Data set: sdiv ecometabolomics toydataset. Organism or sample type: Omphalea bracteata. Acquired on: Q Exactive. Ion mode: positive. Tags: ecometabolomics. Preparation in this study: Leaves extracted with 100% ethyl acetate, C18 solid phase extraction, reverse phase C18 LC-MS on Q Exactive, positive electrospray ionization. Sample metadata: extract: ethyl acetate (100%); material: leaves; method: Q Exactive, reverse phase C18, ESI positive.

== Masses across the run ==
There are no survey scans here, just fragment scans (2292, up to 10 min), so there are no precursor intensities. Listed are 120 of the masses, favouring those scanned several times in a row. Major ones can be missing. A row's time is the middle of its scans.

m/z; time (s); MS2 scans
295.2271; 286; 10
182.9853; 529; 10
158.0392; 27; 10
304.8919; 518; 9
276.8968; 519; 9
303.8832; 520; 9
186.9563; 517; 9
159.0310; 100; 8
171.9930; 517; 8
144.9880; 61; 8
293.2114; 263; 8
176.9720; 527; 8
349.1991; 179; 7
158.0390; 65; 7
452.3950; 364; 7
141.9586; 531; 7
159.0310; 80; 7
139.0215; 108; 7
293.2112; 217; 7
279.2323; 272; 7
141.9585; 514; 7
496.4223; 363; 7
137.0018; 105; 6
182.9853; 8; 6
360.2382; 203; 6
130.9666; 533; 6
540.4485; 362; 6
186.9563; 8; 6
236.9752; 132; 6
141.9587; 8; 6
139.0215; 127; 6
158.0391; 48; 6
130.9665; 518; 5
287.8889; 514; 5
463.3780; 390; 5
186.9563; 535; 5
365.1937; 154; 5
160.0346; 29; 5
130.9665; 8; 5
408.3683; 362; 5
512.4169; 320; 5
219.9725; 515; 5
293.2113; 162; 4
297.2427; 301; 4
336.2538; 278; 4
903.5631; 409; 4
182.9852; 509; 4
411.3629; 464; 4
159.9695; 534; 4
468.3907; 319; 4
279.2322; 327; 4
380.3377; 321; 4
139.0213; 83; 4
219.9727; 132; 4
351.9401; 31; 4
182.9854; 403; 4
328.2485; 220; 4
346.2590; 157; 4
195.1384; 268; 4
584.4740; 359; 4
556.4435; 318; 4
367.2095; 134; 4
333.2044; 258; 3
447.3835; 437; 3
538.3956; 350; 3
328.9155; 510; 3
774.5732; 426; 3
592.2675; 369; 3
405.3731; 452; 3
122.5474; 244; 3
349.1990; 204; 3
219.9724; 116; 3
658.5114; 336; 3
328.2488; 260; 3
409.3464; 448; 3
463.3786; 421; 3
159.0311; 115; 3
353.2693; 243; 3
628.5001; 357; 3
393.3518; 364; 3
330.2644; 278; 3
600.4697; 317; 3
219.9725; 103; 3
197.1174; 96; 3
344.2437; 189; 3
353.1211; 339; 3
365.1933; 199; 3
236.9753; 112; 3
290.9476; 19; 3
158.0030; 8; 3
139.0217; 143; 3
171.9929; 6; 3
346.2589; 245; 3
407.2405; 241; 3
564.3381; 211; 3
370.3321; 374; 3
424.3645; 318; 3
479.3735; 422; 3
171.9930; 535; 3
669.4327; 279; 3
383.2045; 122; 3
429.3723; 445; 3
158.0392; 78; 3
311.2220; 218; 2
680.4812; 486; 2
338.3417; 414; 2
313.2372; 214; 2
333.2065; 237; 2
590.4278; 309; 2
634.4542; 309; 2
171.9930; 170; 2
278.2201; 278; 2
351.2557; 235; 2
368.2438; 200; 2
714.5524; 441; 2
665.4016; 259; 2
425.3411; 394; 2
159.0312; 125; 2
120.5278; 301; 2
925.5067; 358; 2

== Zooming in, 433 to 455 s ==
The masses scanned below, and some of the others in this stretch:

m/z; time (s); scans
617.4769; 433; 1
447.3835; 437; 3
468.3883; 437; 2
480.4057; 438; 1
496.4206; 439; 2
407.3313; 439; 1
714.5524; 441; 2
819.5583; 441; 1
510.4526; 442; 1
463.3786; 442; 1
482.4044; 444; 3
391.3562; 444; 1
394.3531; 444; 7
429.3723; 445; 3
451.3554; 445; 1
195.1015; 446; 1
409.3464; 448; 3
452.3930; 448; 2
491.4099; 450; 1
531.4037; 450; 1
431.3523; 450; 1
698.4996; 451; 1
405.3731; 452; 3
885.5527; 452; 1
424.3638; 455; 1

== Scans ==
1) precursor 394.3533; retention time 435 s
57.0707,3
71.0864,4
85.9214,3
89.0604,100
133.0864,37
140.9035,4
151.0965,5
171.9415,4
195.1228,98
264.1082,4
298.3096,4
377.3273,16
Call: Fragment formulas: 377.3273 C21H45O5+, 195.1228 C8H19O5+. C21H48NO5+; most likely C21H44O5 as [M+NH4]+. No structure assigned. Likely class: Organooxygen compounds.

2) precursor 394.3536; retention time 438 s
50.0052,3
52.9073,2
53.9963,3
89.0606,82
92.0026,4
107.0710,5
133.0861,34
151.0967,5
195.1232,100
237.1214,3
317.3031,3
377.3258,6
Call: C21H48NO5+; most likely C21H44O5 as [M+NH4]+. No structure assigned. Likely class: Organooxygen compounds.
Candidates for C21H44O5 [M+NH4]+, with the chance of each:
- 2-[2-[2-(2-tridecoxyethoxy)ethoxy]ethoxy]ethanol, CCCCCCCCCCCCCOCCOCCOCCOCCO 13%
- 2-[2-[2-(2-tridecan-7-yloxyethoxy)ethoxy]ethoxy]ethanol, CCCCCCC(CCCCCC)OCCOCCOCCOCCO 6%
- CCCCCCCCCCCC(C)OCCOCCOCCOCCO (in silico) 4%
- none of these 77%

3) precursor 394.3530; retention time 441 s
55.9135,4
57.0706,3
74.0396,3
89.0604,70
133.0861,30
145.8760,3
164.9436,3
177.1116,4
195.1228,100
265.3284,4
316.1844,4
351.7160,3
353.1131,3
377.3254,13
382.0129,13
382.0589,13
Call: C21H48NO5+; most likely C21H44O5 as [M+NH4]+. No structure assigned. Likely class: Organooxygen compounds. This scan alone may not settle the call.

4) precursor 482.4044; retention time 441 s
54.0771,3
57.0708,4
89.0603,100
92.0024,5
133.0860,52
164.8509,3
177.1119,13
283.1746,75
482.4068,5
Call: C25H56NO7+; most likely C25H52O7 as [M+NH4]+. No structure assigned. Likely class: Organooxygen compounds.
Candidates for C25H52O7 [M+NH4]+, with the chance of each:
- CCCCCCCCCCCCCOCCOCCOCCOCCOCCOCCO 28%
- CCCCCCCCCCCC(C)OCCOCCOCCOCCOCCOCCO (in silico) 6%
- none of these 66%

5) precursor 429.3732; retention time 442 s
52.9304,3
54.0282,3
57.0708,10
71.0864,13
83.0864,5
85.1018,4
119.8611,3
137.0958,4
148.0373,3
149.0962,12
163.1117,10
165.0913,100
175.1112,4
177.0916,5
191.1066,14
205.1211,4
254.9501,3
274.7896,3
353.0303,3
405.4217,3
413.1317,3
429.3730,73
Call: Composition C29H49O2+; not identified further. Likely class: Prenol lipids.
Candidates for C29H48O2 [M+H]+, with the chance of each:
- Cc1c(C)c2c(c(C)c1O)CCC(C)(C=CCC(C)CCCC(C)CCCC(C)C)O2 26%
- none of these 74%

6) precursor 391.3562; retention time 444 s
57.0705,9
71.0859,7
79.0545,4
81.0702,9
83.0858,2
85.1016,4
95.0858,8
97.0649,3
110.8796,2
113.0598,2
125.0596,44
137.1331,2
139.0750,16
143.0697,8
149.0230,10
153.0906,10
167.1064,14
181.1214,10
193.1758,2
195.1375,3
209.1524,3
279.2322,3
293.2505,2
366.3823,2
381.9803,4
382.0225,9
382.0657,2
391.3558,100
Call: Low-mass fragments fit 95.0858 C7H11+, 85.1016 C6H13+, 81.0702 C6H9+, 71.0859 C5H11+, 57.0705 C4H9+.

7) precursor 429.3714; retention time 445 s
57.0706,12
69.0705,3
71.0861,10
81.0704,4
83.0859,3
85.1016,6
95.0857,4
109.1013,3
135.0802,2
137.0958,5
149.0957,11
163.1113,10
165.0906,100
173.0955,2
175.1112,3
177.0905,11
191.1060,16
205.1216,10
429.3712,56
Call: Low-mass fragments fit 85.1016 C6H13+, 71.0861 C5H11+, 57.0706 C4H9+.

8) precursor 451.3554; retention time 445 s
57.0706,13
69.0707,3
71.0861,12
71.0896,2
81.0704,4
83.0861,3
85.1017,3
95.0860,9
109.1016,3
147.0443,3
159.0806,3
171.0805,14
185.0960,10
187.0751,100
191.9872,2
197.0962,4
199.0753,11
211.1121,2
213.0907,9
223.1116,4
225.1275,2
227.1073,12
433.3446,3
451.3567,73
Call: Fragments: 227.1073 C15H15O2+, 199.0753 C13H11O2+, 187.0751 C12H11O2+, 171.0805 C12H11O+, 71.0861 C5H11+, 57.0706 C4H9+. [M+H]+ of C31H46O2; a weak lead is Phylloquinone, CC(=CCC1=C(C)C(=O)c2ccccc2C1=O)CCCC(C)CCCC(C)CCCC(C)C or something close to it. Likely class: Prenol lipids.

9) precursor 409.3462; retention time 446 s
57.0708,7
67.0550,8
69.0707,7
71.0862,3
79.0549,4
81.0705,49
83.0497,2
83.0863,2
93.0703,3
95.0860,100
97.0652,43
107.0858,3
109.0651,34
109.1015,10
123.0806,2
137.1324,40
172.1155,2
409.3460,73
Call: Tentative composition C29H45O+. This ion alone may not settle the call.

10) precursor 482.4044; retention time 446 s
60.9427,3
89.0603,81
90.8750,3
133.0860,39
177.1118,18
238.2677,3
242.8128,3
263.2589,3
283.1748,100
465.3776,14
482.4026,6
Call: C25H56NO7+; most likely C25H52O7 as [M+NH4]+. No structure assigned. Likely class: Organooxygen compounds.
Candidates for C25H52O7 [M+NH4]+, with the chance of each:
- CCCCCCCCCCCCCOCCOCCOCCOCCOCCOCCO 28%
- CCCCCCCCCCCC(C)OCCOCCOCCOCCOCCOCCO (in silico) 6%
- none of these 66%

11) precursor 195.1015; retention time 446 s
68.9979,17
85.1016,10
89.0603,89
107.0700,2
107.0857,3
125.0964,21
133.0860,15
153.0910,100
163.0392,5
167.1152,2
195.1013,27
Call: C11H15O3+; most likely C11H14O3 as [M+H]+. No structure assigned.

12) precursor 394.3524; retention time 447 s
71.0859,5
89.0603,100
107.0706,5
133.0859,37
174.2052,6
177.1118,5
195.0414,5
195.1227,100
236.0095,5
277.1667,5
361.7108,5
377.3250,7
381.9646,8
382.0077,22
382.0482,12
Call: C21H48NO5+; most likely C21H44O5 as [M+NH4]+. No structure assigned. Likely class: Organooxygen compounds.
Candidates for C21H44O5 [M+NH4]+, with the chance of each:
- 2-[2-[2-(2-tridecoxyethoxy)ethoxy]ethoxy]ethanol, CCCCCCCCCCCCCOCCOCCOCCOCCO 13%
- 2-[2-[2-(2-tridecan-7-yloxyethoxy)ethoxy]ethoxy]ethanol, CCCCCCC(CCCCCC)OCCOCCOCCOCCO 6%
- CCCCCCCCCCCC(C)OCCOCCOCCOCCO (in silico) 4%
- none of these 77%

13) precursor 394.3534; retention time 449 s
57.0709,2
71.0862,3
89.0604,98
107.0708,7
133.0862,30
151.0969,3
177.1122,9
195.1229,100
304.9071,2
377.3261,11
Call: Assigned ions: 377.3261 C21H45O5+, 195.1229 C8H19O5+. C21H48NO5+; most likely C21H44O5 as [M+NH4]+. No structure assigned. Likely class: Organooxygen compounds.

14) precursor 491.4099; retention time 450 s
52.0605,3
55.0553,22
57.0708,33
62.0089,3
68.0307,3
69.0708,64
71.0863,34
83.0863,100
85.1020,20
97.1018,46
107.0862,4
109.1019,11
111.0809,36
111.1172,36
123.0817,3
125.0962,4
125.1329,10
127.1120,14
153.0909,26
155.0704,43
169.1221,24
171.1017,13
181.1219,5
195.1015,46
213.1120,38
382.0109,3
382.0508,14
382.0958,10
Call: Fragments: 213.1120 C11H17O4+, 195.1015 C11H15O3+, 155.0704 C8H11O3+, 97.1018 C7H13+, 83.0863 C6H11+, 69.0708 C5H9+. Tentative composition C31H55O4+.

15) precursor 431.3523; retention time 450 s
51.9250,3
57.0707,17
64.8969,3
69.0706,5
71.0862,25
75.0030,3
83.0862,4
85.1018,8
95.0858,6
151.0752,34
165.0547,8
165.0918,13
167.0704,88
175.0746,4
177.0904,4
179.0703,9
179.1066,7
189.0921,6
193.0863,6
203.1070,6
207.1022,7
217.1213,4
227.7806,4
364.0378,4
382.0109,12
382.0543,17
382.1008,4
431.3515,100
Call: Fragment formulas: 167.0704 C9H11O3+, 151.0752 C9H11O2+. C28H47O3+; most likely C28H46O3 as [M+H]+. No structure assigned.
Candidates for C28H46O3 [M+H]+, with the chance of each:
- CC(=CCC1=C(O)C(C)=C(C)C(=O)C1=O)CCCC(C)CCCC(C)CCCC(C)C 25%
- CC1=C(C)C2=C(CCC(C)(CCCC(C)CCCC(C)CCCC(C)C)O2)C(=O)C1=O 19%
- 2-hexadecyl-2,7,8-trimethyl-3,4-dihydrochromene-5,6-dione, CCCCCCCCCCCCCCCCC1(C)CCC2=C(O1)C(C)=C(C)C(=O)C2=O 3%
- none of these 53%

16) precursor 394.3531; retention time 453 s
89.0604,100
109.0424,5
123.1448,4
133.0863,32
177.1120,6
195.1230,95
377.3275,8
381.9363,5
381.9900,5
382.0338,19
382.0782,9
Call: C21H48NO5+; most likely C21H44O5 as [M+NH4]+. No structure assigned. Likely class: Organooxygen compounds.
Candidates for C21H44O5 [M+NH4]+, with the chance of each:
- 2-[2-[2-(2-tridecoxyethoxy)ethoxy]ethoxy]ethanol, CCCCCCCCCCCCCOCCOCCOCCOCCO 13%
- 2-[2-[2-(2-tridecan-7-yloxyethoxy)ethoxy]ethoxy]ethanol, CCCCCCC(CCCCCC)OCCOCCOCCOCCO 6%
- CCCCCCCCCCCC(C)OCCOCCOCCOCCO (in silico) 4%
- none of these 77%

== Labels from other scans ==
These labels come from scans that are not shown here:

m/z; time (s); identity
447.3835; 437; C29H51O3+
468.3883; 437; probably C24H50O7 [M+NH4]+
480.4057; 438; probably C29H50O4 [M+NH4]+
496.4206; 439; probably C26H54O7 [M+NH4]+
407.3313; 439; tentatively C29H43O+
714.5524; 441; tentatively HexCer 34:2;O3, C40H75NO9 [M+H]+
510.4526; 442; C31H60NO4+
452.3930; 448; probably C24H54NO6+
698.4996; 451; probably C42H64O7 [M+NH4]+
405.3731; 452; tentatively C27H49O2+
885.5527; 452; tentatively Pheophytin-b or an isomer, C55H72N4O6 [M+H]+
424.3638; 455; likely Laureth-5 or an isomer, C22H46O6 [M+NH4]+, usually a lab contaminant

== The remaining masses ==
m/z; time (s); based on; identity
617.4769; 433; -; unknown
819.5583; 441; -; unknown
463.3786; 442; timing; probably [M+H]+ of the molecule that gives 480.4057 (C29H50O4)
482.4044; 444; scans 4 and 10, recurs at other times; probably C25H52O7 [M+NH4]+ (perhaps background, or a peak's tail)
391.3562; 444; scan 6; unknown
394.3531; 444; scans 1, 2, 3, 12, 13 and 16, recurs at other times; probably C21H44O5 [M+NH4]+ (perhaps background, or a peak's tail)
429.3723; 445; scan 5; C29H49O2+
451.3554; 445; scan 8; tentatively Phylloquinone or an isomer, C31H46O2 [M+H]+
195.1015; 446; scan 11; probably C11H14O3 [M+H]+
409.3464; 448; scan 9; tentatively C29H45O+
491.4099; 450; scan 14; tentatively C31H55O4+
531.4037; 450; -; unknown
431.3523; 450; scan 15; probably C28H46O3 [M+H]+

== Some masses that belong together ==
- At 438 s, 2 masses probably come from one molecule, C29H50O4: 480.4057 [M+NH4]+ and 463.3786 [M+H]+.